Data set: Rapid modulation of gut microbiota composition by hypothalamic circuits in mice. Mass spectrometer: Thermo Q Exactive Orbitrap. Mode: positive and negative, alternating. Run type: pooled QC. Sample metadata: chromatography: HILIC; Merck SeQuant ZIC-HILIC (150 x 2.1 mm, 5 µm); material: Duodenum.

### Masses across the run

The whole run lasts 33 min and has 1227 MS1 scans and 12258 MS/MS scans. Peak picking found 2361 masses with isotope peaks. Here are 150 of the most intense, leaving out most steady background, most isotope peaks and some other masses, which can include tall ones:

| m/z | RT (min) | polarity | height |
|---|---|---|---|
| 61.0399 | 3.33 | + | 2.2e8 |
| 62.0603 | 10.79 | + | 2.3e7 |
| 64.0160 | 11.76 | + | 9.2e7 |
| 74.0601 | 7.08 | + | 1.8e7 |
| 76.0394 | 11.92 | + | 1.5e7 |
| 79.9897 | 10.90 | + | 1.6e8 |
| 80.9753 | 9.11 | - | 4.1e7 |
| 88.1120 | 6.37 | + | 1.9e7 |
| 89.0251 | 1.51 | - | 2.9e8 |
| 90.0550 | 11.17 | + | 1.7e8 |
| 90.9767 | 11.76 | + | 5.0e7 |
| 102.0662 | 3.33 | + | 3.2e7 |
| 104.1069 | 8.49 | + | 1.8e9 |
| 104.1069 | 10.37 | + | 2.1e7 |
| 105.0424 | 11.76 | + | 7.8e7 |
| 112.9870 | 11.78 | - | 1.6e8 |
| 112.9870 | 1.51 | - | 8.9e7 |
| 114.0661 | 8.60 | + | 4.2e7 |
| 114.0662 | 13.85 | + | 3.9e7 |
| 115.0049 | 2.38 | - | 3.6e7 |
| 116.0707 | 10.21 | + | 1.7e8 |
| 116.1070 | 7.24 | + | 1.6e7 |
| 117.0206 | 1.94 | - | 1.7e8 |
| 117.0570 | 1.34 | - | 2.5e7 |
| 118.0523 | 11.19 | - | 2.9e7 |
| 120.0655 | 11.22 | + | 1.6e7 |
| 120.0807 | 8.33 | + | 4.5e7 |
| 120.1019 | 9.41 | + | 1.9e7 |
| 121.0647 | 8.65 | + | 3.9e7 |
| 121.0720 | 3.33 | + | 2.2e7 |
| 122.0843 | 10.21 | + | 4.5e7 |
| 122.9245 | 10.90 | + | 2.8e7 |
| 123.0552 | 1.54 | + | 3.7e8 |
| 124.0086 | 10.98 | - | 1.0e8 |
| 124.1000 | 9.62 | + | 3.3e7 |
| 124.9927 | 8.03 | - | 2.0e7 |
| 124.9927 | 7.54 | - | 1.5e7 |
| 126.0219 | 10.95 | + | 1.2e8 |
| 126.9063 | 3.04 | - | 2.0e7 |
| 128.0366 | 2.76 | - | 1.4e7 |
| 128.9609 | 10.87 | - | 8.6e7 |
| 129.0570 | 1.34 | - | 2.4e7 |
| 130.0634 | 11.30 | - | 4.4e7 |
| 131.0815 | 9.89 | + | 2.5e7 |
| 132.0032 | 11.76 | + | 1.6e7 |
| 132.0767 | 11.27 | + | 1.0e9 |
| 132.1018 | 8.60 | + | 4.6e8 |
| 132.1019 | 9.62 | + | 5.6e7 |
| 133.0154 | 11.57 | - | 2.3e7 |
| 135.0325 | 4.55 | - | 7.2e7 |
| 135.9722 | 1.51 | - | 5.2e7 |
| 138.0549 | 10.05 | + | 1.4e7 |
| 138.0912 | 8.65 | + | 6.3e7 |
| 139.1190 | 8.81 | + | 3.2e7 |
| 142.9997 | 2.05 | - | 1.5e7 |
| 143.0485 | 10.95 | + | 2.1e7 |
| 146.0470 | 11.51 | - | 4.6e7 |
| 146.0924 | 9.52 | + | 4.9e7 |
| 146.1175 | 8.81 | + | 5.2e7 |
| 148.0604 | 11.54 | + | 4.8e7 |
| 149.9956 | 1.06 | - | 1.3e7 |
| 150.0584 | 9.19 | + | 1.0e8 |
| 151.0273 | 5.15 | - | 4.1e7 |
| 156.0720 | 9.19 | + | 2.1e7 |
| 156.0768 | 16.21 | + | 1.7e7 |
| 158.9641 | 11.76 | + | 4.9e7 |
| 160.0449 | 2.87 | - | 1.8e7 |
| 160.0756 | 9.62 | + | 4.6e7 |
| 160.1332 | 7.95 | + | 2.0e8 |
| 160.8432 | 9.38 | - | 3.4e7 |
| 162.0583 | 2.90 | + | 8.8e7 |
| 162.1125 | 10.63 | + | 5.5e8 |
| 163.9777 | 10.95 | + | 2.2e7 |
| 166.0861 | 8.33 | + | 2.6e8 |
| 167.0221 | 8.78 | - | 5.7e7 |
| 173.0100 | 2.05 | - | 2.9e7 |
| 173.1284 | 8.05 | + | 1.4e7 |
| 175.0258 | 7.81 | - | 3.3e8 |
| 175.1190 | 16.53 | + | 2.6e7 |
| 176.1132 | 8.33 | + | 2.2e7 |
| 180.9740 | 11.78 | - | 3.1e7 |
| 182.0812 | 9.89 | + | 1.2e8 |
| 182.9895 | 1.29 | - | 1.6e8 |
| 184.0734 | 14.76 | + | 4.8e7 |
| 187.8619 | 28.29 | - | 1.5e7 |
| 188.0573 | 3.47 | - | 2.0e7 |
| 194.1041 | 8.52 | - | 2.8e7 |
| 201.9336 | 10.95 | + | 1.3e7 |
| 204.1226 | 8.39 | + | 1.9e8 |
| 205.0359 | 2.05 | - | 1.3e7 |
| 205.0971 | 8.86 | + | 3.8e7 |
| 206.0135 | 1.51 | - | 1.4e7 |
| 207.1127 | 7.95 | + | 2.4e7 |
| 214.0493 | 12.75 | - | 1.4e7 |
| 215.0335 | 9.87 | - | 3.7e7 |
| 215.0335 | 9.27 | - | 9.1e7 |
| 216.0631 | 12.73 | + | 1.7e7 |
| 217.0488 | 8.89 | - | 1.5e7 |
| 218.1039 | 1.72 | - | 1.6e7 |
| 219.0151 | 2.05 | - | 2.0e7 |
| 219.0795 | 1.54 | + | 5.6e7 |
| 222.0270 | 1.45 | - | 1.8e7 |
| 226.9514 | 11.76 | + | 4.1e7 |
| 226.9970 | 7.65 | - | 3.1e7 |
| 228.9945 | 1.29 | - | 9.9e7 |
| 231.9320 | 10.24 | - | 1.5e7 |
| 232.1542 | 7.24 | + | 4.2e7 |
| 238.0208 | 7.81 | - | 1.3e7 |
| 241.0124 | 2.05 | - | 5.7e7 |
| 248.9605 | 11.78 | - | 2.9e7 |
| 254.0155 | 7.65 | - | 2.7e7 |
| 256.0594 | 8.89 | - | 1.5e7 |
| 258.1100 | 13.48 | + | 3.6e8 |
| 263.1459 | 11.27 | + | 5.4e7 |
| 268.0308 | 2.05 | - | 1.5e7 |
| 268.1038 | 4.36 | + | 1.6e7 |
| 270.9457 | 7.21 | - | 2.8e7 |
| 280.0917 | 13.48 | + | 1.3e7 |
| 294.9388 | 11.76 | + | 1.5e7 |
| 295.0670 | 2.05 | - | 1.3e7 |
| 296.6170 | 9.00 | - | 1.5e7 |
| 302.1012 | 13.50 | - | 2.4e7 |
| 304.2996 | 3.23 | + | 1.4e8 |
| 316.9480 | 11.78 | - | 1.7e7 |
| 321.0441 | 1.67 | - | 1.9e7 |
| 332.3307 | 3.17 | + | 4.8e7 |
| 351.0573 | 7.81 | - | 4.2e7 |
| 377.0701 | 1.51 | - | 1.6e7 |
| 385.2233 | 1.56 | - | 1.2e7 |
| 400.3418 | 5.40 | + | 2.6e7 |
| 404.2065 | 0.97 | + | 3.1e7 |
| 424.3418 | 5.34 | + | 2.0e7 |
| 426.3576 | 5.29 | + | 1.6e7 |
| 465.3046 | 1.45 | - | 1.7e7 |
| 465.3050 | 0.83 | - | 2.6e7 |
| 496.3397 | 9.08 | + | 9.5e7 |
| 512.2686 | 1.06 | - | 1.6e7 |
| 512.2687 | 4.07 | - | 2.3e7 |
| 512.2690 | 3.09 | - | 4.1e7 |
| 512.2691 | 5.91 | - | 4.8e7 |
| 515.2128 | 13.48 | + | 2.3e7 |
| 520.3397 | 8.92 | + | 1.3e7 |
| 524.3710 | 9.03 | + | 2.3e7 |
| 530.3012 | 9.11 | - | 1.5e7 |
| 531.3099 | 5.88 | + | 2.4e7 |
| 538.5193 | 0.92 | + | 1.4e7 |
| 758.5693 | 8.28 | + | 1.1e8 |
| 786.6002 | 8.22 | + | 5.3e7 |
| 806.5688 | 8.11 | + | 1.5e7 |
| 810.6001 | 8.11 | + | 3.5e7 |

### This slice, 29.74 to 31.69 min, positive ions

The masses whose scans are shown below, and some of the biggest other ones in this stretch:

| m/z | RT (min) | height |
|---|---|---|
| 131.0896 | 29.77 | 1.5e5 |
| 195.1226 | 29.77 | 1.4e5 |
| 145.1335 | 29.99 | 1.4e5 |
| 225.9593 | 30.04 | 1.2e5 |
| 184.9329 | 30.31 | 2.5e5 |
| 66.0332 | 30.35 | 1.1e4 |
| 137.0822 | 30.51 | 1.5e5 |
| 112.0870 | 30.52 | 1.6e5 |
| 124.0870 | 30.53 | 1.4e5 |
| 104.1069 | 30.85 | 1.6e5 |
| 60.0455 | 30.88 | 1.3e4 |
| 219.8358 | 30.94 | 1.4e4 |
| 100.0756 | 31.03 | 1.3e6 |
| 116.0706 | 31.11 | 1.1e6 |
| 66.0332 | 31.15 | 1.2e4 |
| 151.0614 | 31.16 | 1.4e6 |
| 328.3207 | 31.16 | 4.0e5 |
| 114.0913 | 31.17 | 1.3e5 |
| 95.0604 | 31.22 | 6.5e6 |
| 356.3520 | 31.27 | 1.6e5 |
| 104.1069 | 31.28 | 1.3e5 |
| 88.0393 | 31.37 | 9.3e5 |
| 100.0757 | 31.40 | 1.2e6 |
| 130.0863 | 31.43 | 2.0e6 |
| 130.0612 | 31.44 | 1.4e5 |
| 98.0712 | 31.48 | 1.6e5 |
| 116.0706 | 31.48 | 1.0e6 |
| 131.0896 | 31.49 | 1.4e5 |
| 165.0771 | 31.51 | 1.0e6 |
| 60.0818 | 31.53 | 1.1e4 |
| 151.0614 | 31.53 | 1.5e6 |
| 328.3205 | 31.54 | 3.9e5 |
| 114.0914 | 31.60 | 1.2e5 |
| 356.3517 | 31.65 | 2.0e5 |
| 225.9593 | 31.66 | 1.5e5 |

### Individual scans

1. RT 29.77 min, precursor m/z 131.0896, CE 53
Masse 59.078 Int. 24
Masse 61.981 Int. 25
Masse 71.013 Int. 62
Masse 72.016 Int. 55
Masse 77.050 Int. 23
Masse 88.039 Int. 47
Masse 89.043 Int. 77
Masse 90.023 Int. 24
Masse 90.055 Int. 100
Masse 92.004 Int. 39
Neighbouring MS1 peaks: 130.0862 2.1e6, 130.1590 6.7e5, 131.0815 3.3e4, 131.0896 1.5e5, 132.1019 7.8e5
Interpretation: Composition C6H12NO2+; not identified further. The selected precursor is its M+1 isotope peak.

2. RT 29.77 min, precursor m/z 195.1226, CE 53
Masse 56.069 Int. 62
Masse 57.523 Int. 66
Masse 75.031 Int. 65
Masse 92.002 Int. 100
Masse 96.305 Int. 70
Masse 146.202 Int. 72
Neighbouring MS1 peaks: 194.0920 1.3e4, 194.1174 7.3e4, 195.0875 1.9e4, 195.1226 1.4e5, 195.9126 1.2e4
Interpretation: Tentative composition C8H19O5+. Much of the strong signal is not assigned to this ion.

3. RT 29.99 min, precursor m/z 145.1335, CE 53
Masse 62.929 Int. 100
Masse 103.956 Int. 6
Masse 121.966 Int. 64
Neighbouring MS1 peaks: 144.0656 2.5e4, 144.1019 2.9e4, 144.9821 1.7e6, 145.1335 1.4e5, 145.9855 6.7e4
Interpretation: Composition C7H17N2O+; not identified further. This ion alone may not settle the call. Much of the strong signal is not assigned to this ion. The spectrum may be mixed.

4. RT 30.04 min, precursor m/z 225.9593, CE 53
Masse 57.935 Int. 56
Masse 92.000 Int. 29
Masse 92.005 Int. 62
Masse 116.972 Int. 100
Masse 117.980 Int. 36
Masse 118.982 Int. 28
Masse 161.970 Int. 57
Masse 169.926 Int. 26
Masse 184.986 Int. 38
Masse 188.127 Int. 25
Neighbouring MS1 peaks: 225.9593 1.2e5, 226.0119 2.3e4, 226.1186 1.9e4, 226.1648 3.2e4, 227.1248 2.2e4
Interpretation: Reads as inorganic or metal-containing ion. Confidence 0.65.

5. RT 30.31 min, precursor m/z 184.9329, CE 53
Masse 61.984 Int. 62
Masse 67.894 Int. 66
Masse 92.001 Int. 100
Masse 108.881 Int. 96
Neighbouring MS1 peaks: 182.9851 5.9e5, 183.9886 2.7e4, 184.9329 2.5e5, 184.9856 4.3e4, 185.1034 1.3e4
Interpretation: Reads as inorganic or metal-containing ion. Confidence 0.65.

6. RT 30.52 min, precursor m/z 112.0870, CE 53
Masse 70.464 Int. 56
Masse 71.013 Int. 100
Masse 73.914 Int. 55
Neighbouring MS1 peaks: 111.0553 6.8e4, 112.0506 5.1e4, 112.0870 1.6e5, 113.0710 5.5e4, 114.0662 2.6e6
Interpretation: Composition C5H10N3+; not identified further. This ion alone may not settle the call.

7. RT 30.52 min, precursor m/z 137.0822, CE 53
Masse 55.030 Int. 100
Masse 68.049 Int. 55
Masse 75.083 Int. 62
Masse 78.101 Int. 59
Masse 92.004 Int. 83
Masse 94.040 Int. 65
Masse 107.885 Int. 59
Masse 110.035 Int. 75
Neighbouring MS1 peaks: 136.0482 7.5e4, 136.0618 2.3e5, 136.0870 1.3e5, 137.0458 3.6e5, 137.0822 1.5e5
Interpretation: Ion C6H9N4+, likely [M+H]+ of C6H8N4; structure open. The spectrum may be mixed.

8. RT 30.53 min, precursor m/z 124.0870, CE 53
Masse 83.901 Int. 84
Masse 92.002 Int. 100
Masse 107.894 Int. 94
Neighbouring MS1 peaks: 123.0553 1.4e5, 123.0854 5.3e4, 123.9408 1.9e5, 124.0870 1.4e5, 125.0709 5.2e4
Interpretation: Tentative composition C6H10N3+. Much of the strong signal is not assigned to this ion. The spectrum may be mixed.

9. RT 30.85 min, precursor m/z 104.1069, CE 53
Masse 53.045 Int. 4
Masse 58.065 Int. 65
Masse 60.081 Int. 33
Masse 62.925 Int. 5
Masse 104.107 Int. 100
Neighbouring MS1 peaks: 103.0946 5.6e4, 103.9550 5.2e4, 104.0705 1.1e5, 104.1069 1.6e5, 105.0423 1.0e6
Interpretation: [M]+ of C5H14NO, probably Choline, C[N+](C)(C)CCO. Confidence 0.78. Class: Organonitrogen compounds. The spectrum may be mixed.
Possible structures for C5H14NO [M]+ (probability): Choline, C[N+](C)(C)CCO (0.78) | other (0.22)
Peak formulas, by exact mass: 58.065 C3H8N+ dimethyliminium | 60.081 C3H10N+ protonated trimethylamine | 104.107 precursor

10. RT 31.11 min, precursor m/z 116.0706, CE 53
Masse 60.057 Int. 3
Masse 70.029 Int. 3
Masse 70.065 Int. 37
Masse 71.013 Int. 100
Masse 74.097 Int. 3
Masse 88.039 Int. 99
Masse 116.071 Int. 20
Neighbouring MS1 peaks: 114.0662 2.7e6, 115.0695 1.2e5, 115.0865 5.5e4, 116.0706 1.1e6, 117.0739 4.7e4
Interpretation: Ion C5H10NO2+, likely [M+H]+ of C5H9NO2; structure open. Confidence 0.97.
Peak formulas, by exact mass: 70.065 C4H8N+ (loss of CH2O2) | 71.013 C3H3O2+ (loss of C2H7N) | 88.039 C3H6NO2+ (loss of C2H4) | 116.071 precursor

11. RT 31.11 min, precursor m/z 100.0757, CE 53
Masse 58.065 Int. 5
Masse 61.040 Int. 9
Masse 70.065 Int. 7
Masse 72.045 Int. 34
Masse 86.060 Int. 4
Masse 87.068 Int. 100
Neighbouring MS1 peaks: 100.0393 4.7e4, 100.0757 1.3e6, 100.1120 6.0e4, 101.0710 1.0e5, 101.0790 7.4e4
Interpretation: Composition C5H10NO+; not identified further. Confidence 0.90.
Peak formulas, by exact mass: 58.065 C3H8N+ (loss of C2H2O) | 70.065 C4H8N+ (loss of CH2O) | 72.045 C3H6NO+ (loss of C2H4) | 86.060 C4H8NO+ (loss of CH2)

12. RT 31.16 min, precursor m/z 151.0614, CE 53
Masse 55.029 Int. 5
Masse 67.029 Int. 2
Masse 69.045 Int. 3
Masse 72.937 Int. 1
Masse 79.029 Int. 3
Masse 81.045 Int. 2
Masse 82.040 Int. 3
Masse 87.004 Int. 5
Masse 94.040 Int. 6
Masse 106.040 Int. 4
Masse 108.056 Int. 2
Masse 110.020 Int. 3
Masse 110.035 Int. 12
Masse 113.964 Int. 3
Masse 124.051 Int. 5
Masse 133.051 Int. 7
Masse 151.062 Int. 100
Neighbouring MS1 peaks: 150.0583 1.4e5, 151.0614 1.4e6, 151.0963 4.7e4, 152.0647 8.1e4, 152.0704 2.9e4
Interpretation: Composition C6H7N4O+; not identified further. Confidence 1.00. Class: Imidazopyrimidines.
Peak formulas, by exact mass: 55.029 C2H3N2+ (loss of C4H4N2O) | 67.029 C3H3N2+ (loss of C3H4N2O) | 69.045 C3H5N2+ (loss of C3H2N2O) | 79.029 C4H3N2+ (loss of C2H4N2O) | 81.045 C4H5N2+ (loss of C2H2N2O) | 82.040 C3H4N3+ (loss of C3H3NO) | 94.040 C4H4N3+ (loss of C2H3NO) | 106.040 C5H4N3+ (loss of CH3NO) | 108.056 C5H6N3+ (loss of HNCO) | 110.035 C4H4N3O+ (loss of C2H3N) | 124.051 C5H6N3O+ (loss of HCN) | 133.051 C6H5N4+ (loss of H2O) | 151.062 precursor

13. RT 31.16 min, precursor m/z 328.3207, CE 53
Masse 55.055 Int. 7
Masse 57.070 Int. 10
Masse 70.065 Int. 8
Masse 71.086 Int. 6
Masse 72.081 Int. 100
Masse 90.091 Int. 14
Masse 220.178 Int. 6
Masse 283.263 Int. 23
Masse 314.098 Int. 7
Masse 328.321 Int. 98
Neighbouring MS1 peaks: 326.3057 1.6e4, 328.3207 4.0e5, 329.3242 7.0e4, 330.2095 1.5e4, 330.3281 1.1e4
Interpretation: Ion C20H42NO2+, likely [M+H]+ of C20H41NO2; structure open. Confidence 0.97. Class: Fatty Acyls.
Possible structures for C20H41NO2 [M+H]+ (probability): 2-(dimethylamino)ethyl hexadecanoate, CCCCCCCCCCCCCCCC(=O)OCCN(C)C (0.16) | 1-(dimethylamino)ethyl hexadecanoate, CCCCCCCCCCCCCCCC(=O)OC(C)N(C)C (0.09) | other (0.75)
Peak formulas, by exact mass: 55.055 C4H7+ | 57.070 C4H9+ | 70.065 C4H8N+ | 71.086 C5H11+ | 72.081 C4H10N+ | 90.091 C4H12NO+ | 283.263 C18H35O2+ (loss of C2H7N) | 328.321 precursor

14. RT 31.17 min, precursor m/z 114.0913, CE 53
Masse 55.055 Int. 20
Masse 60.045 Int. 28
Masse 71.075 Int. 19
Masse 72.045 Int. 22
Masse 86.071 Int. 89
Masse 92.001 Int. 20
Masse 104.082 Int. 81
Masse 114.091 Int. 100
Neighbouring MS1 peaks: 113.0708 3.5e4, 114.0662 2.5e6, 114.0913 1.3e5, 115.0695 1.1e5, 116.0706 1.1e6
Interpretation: Ion C6H12NO+, likely [M+H]+ of C6H11NO; structure open. The spectrum may be mixed.

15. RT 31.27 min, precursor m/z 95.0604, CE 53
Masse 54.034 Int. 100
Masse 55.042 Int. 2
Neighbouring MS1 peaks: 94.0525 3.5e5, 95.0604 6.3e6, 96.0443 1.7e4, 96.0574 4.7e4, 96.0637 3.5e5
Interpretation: Composition C5H7N2+; not identified further. Confidence 1.00.
Peak formulas, by exact mass: 54.034 C3H4N+ (loss of C2H3N)

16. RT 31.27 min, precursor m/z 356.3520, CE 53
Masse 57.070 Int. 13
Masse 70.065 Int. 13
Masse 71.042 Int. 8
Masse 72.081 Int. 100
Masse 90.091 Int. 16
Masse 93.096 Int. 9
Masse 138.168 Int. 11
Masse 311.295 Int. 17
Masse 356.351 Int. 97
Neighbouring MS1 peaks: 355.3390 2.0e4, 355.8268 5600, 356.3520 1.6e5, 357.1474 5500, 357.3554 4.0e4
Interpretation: Ion C22H46NO2+, likely [M+H]+ of C22H45NO2; structure open. Confidence 0.99. Class: Fatty Acyls.
Possible structures for C22H45NO2 [M+H]+ (probability): 2-(dimethylamino)ethyl octadecanoate, CCCCCCCCCCCCCCCCCC(=O)OCCN(C)C (0.28) | 1-(dimethylamino)ethyl octadecanoate, CCCCCCCCCCCCCCCCCC(=O)OC(C)N(C)C (0.04) | other (0.68)
Peak formulas, by exact mass: 57.070 C4H9+ | 70.065 C4H8N+ | 72.081 C4H10N+ | 90.091 C4H12NO+ | 311.295 C20H39O2+ (loss of C2H7N) | 356.351 precursor

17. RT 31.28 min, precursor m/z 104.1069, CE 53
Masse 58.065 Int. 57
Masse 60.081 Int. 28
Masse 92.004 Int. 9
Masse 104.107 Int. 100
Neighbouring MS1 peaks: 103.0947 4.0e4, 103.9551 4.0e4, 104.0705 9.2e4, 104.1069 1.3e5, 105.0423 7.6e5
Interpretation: Composition C5H14NO+; not identified further. Confidence 1.00.
Peak formulas, by exact mass: 58.065 C3H8N+ (loss of C2H6O) | 60.081 C3H10N+ (loss of C2H4O) | 104.107 precursor

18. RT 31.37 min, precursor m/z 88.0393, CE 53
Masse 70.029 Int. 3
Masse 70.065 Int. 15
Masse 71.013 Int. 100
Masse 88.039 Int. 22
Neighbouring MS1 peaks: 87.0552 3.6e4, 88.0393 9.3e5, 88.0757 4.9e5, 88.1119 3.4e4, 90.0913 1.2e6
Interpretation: Composition C3H6NO2+; not identified further. Confidence 1.00.
Peak formulas, by exact mass: 71.013 C3H3O2+ (loss of NH3) | 88.039 precursor

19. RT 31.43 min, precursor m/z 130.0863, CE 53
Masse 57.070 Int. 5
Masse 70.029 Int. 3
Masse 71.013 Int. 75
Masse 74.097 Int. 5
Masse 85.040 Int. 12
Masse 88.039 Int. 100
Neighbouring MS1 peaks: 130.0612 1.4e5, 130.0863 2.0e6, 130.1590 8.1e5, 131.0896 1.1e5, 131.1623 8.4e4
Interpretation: Ion C6H12NO2+, likely [M+H]+ of C6H11NO2; structure open. Confidence 0.95.
Possible structures for C6H11NO2 [M+H]+ (probability): CC(C)NC(=O)C=CO (in silico) (0.09) | 3-propoxyprop-2-enamide, CCCOC=CC(N)=O (0.03) | 3-hydroxy-N-propylprop-2-enamide, CCCNC(=O)C=CO (0.03) | other (0.85)
Peak formulas, by exact mass: 57.070 C4H9+ (loss of C2H3NO2) | 71.013 C3H3O2+ (loss of C3H9N) | 74.097 C4H12N+ (loss of C2O2) | 88.039 C3H6NO2+ (loss of C3H6)

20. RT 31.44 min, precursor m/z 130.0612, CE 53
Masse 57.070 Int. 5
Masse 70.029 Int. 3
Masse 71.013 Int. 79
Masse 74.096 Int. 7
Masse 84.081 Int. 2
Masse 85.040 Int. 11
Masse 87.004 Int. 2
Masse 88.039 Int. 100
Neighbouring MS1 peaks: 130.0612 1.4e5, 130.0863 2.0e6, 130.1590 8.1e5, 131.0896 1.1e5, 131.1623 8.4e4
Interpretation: Ion C4H8N3O2+, likely [M+H]+ of C4H7N3O2; structure open. Confidence 0.98.
Peak formulas, by exact mass: 71.013 C3H3O2+ (loss of CH5N3) | 85.040 C3H5N2O+ (loss of CH3NO) | 88.039 C3H6NO2+ (loss of CH2N2)

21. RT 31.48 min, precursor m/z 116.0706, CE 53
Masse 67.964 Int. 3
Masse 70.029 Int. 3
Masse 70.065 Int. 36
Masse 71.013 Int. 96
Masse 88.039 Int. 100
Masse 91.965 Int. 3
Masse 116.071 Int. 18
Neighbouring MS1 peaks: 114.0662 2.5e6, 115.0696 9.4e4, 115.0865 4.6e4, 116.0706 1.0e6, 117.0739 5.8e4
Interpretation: Ion C5H10NO2+, likely [M+H]+ of C5H9NO2; structure open. Confidence 0.97.
Peak formulas, by exact mass: 70.065 C4H8N+ (loss of CH2O2) | 71.013 C3H3O2+ (loss of C2H7N) | 88.039 C3H6NO2+ (loss of C2H4) | 116.071 precursor

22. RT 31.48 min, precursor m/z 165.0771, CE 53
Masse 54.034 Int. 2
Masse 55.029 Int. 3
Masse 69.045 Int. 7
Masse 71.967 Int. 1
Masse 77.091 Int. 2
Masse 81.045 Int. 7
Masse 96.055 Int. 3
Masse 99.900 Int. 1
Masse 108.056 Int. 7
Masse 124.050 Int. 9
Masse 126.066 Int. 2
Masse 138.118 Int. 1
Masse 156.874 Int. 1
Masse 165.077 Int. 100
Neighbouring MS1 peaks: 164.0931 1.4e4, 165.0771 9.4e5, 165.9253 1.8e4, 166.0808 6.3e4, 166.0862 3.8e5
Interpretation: Composition C7H9N4O+; not identified further. Confidence 1.00. Class: Imidazopyrimidines.
Peak formulas, by exact mass: 54.034 C3H4N+ | 55.029 C2H3N2+ | 69.045 C3H5N2+ (loss of C4H4N2O) | 81.045 C4H5N2+ (loss of C3H4N2O) | 96.055 C4H6N3+ (loss of C3H3NO) | 108.056 C5H6N3+ (loss of C2H3NO) | 124.050 C5H6N3O+ (loss of C2H3N) | 126.066 C5H8N3O+ (loss of C2HN) | 165.077 precursor

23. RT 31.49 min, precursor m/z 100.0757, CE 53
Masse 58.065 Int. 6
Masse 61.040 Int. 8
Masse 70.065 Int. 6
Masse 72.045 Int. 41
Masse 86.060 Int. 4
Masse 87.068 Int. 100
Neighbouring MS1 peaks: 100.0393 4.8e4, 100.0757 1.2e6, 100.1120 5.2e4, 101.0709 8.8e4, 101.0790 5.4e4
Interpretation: Composition C5H10NO+; not identified further. Confidence 0.90.
Peak formulas, by exact mass: 58.065 C3H8N+ (loss of C2H2O) | 70.065 C4H8N+ (loss of CH2O) | 72.045 C3H6NO+ (loss of C2H4)

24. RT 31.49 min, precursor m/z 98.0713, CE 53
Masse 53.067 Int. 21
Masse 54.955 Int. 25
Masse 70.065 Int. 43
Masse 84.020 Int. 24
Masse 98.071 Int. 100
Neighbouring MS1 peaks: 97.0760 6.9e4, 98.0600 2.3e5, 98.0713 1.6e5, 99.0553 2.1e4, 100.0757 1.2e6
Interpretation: Ion C4H8N3+, likely [M+H]+ of C4H7N3; structure open. The spectrum may be mixed.

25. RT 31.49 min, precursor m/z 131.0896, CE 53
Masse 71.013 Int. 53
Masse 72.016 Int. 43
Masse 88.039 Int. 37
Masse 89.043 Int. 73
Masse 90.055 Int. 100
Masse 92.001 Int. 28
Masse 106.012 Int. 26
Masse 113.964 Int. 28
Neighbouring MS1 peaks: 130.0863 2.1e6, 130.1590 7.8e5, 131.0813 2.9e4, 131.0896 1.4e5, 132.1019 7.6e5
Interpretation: Composition C6H12NO2+; not identified further. The selected precursor is its M+1 isotope peak. The spectrum may be mixed.

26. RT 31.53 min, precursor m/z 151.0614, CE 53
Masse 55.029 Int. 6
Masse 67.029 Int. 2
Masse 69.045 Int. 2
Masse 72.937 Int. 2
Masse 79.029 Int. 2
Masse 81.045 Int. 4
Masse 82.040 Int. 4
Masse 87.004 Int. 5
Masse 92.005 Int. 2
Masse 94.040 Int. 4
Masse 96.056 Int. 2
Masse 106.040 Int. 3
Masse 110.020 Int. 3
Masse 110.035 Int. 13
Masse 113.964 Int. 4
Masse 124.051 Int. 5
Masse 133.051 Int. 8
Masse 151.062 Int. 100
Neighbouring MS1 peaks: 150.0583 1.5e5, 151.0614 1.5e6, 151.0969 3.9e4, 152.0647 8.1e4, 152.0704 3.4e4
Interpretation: Composition C6H7N4O+; not identified further. Confidence 1.00. Class: Imidazopyrimidines.
Peak formulas, by exact mass: 55.029 C2H3N2+ (loss of C4H4N2O) | 67.029 C3H3N2+ (loss of C3H4N2O) | 69.045 C3H5N2+ (loss of C3H2N2O) | 79.029 C4H3N2+ (loss of C2H4N2O) | 81.045 C4H5N2+ (loss of C2H2N2O) | 82.040 C3H4N3+ (loss of C3H3NO) | 94.040 C4H4N3+ (loss of C2H3NO) | 96.056 C4H6N3+ (loss of C2HNO) | 106.040 C5H4N3+ (loss of CH3NO) | 110.035 C4H4N3O+ (loss of C2H3N) | 124.051 C5H6N3O+ (loss of HCN) | 133.051 C6H5N4+ (loss of H2O) | 151.062 precursor

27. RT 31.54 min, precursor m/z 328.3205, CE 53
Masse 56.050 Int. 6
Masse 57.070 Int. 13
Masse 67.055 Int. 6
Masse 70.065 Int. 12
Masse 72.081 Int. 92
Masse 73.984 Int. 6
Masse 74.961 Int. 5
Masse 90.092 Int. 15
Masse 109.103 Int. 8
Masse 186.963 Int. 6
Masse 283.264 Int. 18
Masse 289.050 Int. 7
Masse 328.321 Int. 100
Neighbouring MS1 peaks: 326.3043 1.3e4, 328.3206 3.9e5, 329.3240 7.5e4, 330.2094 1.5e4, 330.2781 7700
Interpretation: Ion C20H42NO2+, likely [M+H]+ of C20H41NO2; structure open. Confidence 0.96. Class: Fatty Acyls.
Possible structures for C20H41NO2 [M+H]+ (probability): 2-(dimethylamino)ethyl hexadecanoate, CCCCCCCCCCCCCCCC(=O)OCCN(C)C (0.16) | 1-(dimethylamino)ethyl hexadecanoate, CCCCCCCCCCCCCCCC(=O)OC(C)N(C)C (0.09) | other (0.75)
Peak formulas, by exact mass: 56.050 C3H6N+ | 57.070 C4H9+ | 67.055 C5H7+ | 70.065 C4H8N+ | 72.081 C4H10N+ | 90.092 C4H12NO+ | 283.264 C18H35O2+ (loss of C2H7N) | 328.321 precursor

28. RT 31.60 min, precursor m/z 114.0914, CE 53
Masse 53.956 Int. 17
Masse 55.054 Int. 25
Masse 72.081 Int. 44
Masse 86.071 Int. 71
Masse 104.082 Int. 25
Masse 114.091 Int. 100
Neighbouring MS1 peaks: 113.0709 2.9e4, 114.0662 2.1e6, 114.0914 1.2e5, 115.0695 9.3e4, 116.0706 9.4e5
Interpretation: Ion C6H12NO+, likely [M+H]+ of C6H11NO; structure open. The spectrum may be mixed.

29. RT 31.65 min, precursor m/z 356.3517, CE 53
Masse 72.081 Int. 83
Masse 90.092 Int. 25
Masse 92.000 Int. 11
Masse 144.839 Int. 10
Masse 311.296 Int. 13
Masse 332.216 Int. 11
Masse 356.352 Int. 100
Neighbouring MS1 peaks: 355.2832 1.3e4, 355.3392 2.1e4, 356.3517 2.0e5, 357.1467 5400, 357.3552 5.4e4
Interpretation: Ion C22H46NO2+, likely [M+H]+ of C22H45NO2; structure open. Confidence 0.95. Class: Fatty Acyls.
Possible structures for C22H45NO2 [M+H]+ (probability): 2-(dimethylamino)ethyl octadecanoate, CCCCCCCCCCCCCCCCCC(=O)OCCN(C)C (0.28) | 1-(dimethylamino)ethyl octadecanoate, CCCCCCCCCCCCCCCCCC(=O)OC(C)N(C)C (0.04) | other (0.68)
Peak formulas, by exact mass: 72.081 C4H10N+ | 90.092 C4H12NO+ | 311.296 C20H39O2+ (loss of C2H7N) | 356.352 precursor

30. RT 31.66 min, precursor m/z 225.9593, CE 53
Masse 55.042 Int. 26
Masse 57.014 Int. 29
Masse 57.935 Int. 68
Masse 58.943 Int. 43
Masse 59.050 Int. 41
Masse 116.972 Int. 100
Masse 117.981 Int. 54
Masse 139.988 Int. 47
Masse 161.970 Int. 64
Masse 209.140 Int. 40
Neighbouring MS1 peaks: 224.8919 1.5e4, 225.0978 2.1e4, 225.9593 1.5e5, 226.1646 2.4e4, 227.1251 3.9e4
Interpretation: Reads as inorganic or metal-containing ion. Confidence 0.80.

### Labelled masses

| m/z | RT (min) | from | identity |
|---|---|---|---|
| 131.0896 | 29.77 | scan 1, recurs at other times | perhaps an isotope peak of C6H12NO2+ (perhaps background, or a peak's tail) |
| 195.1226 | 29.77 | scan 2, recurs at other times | tentatively C8H19O5+ (the spectrum may be mixed) (perhaps background, or a peak's tail) |
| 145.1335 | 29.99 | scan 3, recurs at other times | probably C7H17N2O+ (the spectrum may be mixed) (perhaps background, or a peak's tail) |
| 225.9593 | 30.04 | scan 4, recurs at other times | probably an inorganic or metal-containing ion (perhaps background, or a peak's tail) |
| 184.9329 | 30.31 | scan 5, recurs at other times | probably an inorganic or metal-containing ion (perhaps background, or a peak's tail) |
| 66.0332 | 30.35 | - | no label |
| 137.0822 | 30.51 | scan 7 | probably C6H8N4 [M+H]+ (the spectrum may be mixed) |
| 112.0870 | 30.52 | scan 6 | probably C5H10N3+ |
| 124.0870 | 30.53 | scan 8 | tentatively C6H10N3+ (the spectrum may be mixed) |
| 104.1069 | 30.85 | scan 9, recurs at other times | likely Choline, C5H14NO [M]+ (the spectrum may be mixed) (perhaps background, or a peak's tail) |
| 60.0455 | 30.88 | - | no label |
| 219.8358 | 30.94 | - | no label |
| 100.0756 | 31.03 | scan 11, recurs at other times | C5H10NO+ (perhaps background, or a peak's tail) |
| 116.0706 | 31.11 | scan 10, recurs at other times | probably C5H9NO2 [M+H]+ (perhaps background, or a peak's tail) |
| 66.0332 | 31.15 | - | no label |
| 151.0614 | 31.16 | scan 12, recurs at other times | C6H7N4O+ (perhaps background, or a peak's tail) |
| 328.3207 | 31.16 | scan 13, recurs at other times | probably C20H41NO2 [M+H]+ (perhaps background, or a peak's tail) |
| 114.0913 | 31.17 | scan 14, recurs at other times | probably C6H11NO [M+H]+ (the spectrum may be mixed) (perhaps background, or a peak's tail) |
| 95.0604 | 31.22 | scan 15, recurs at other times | C5H7N2+ (perhaps background, or a peak's tail) |
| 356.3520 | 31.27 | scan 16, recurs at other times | probably C22H45NO2 [M+H]+ (perhaps background, or a peak's tail) |
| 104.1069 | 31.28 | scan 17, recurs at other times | C5H14NO+ (perhaps background, or a peak's tail) |
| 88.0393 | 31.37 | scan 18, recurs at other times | C3H6NO2+ (perhaps background, or a peak's tail) |
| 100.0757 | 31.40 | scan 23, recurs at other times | C5H10NO+ (perhaps background, or a peak's tail) |
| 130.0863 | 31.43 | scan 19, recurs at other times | probably C6H11NO2 [M+H]+ (perhaps background, or a peak's tail) |
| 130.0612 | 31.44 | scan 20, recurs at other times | probably C4H7N3O2 [M+H]+ (perhaps background, or a peak's tail) |
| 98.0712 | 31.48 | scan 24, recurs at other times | probably C4H7N3 [M+H]+ (the spectrum may be mixed) (perhaps background, or a peak's tail) |
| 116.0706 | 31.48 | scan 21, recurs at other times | probably C5H9NO2 [M+H]+ (perhaps background, or a peak's tail) |
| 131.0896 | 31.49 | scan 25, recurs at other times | perhaps an isotope peak of C6H12NO2+ (perhaps background, or a peak's tail) |
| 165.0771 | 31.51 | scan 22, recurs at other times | C7H9N4O+ (perhaps background, or a peak's tail) |
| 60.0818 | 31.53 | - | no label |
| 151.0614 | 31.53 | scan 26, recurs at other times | C6H7N4O+ (perhaps background, or a peak's tail) |
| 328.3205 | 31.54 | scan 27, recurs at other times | probably C20H41NO2 [M+H]+ (perhaps background, or a peak's tail) |
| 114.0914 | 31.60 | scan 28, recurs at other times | probably C6H11NO [M+H]+ (the spectrum may be mixed) (perhaps background, or a peak's tail) |
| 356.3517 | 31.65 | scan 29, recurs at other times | probably C22H45NO2 [M+H]+ (perhaps background, or a peak's tail) |
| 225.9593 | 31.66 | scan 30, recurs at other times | probably an inorganic or metal-containing ion (perhaps background, or a peak's tail) |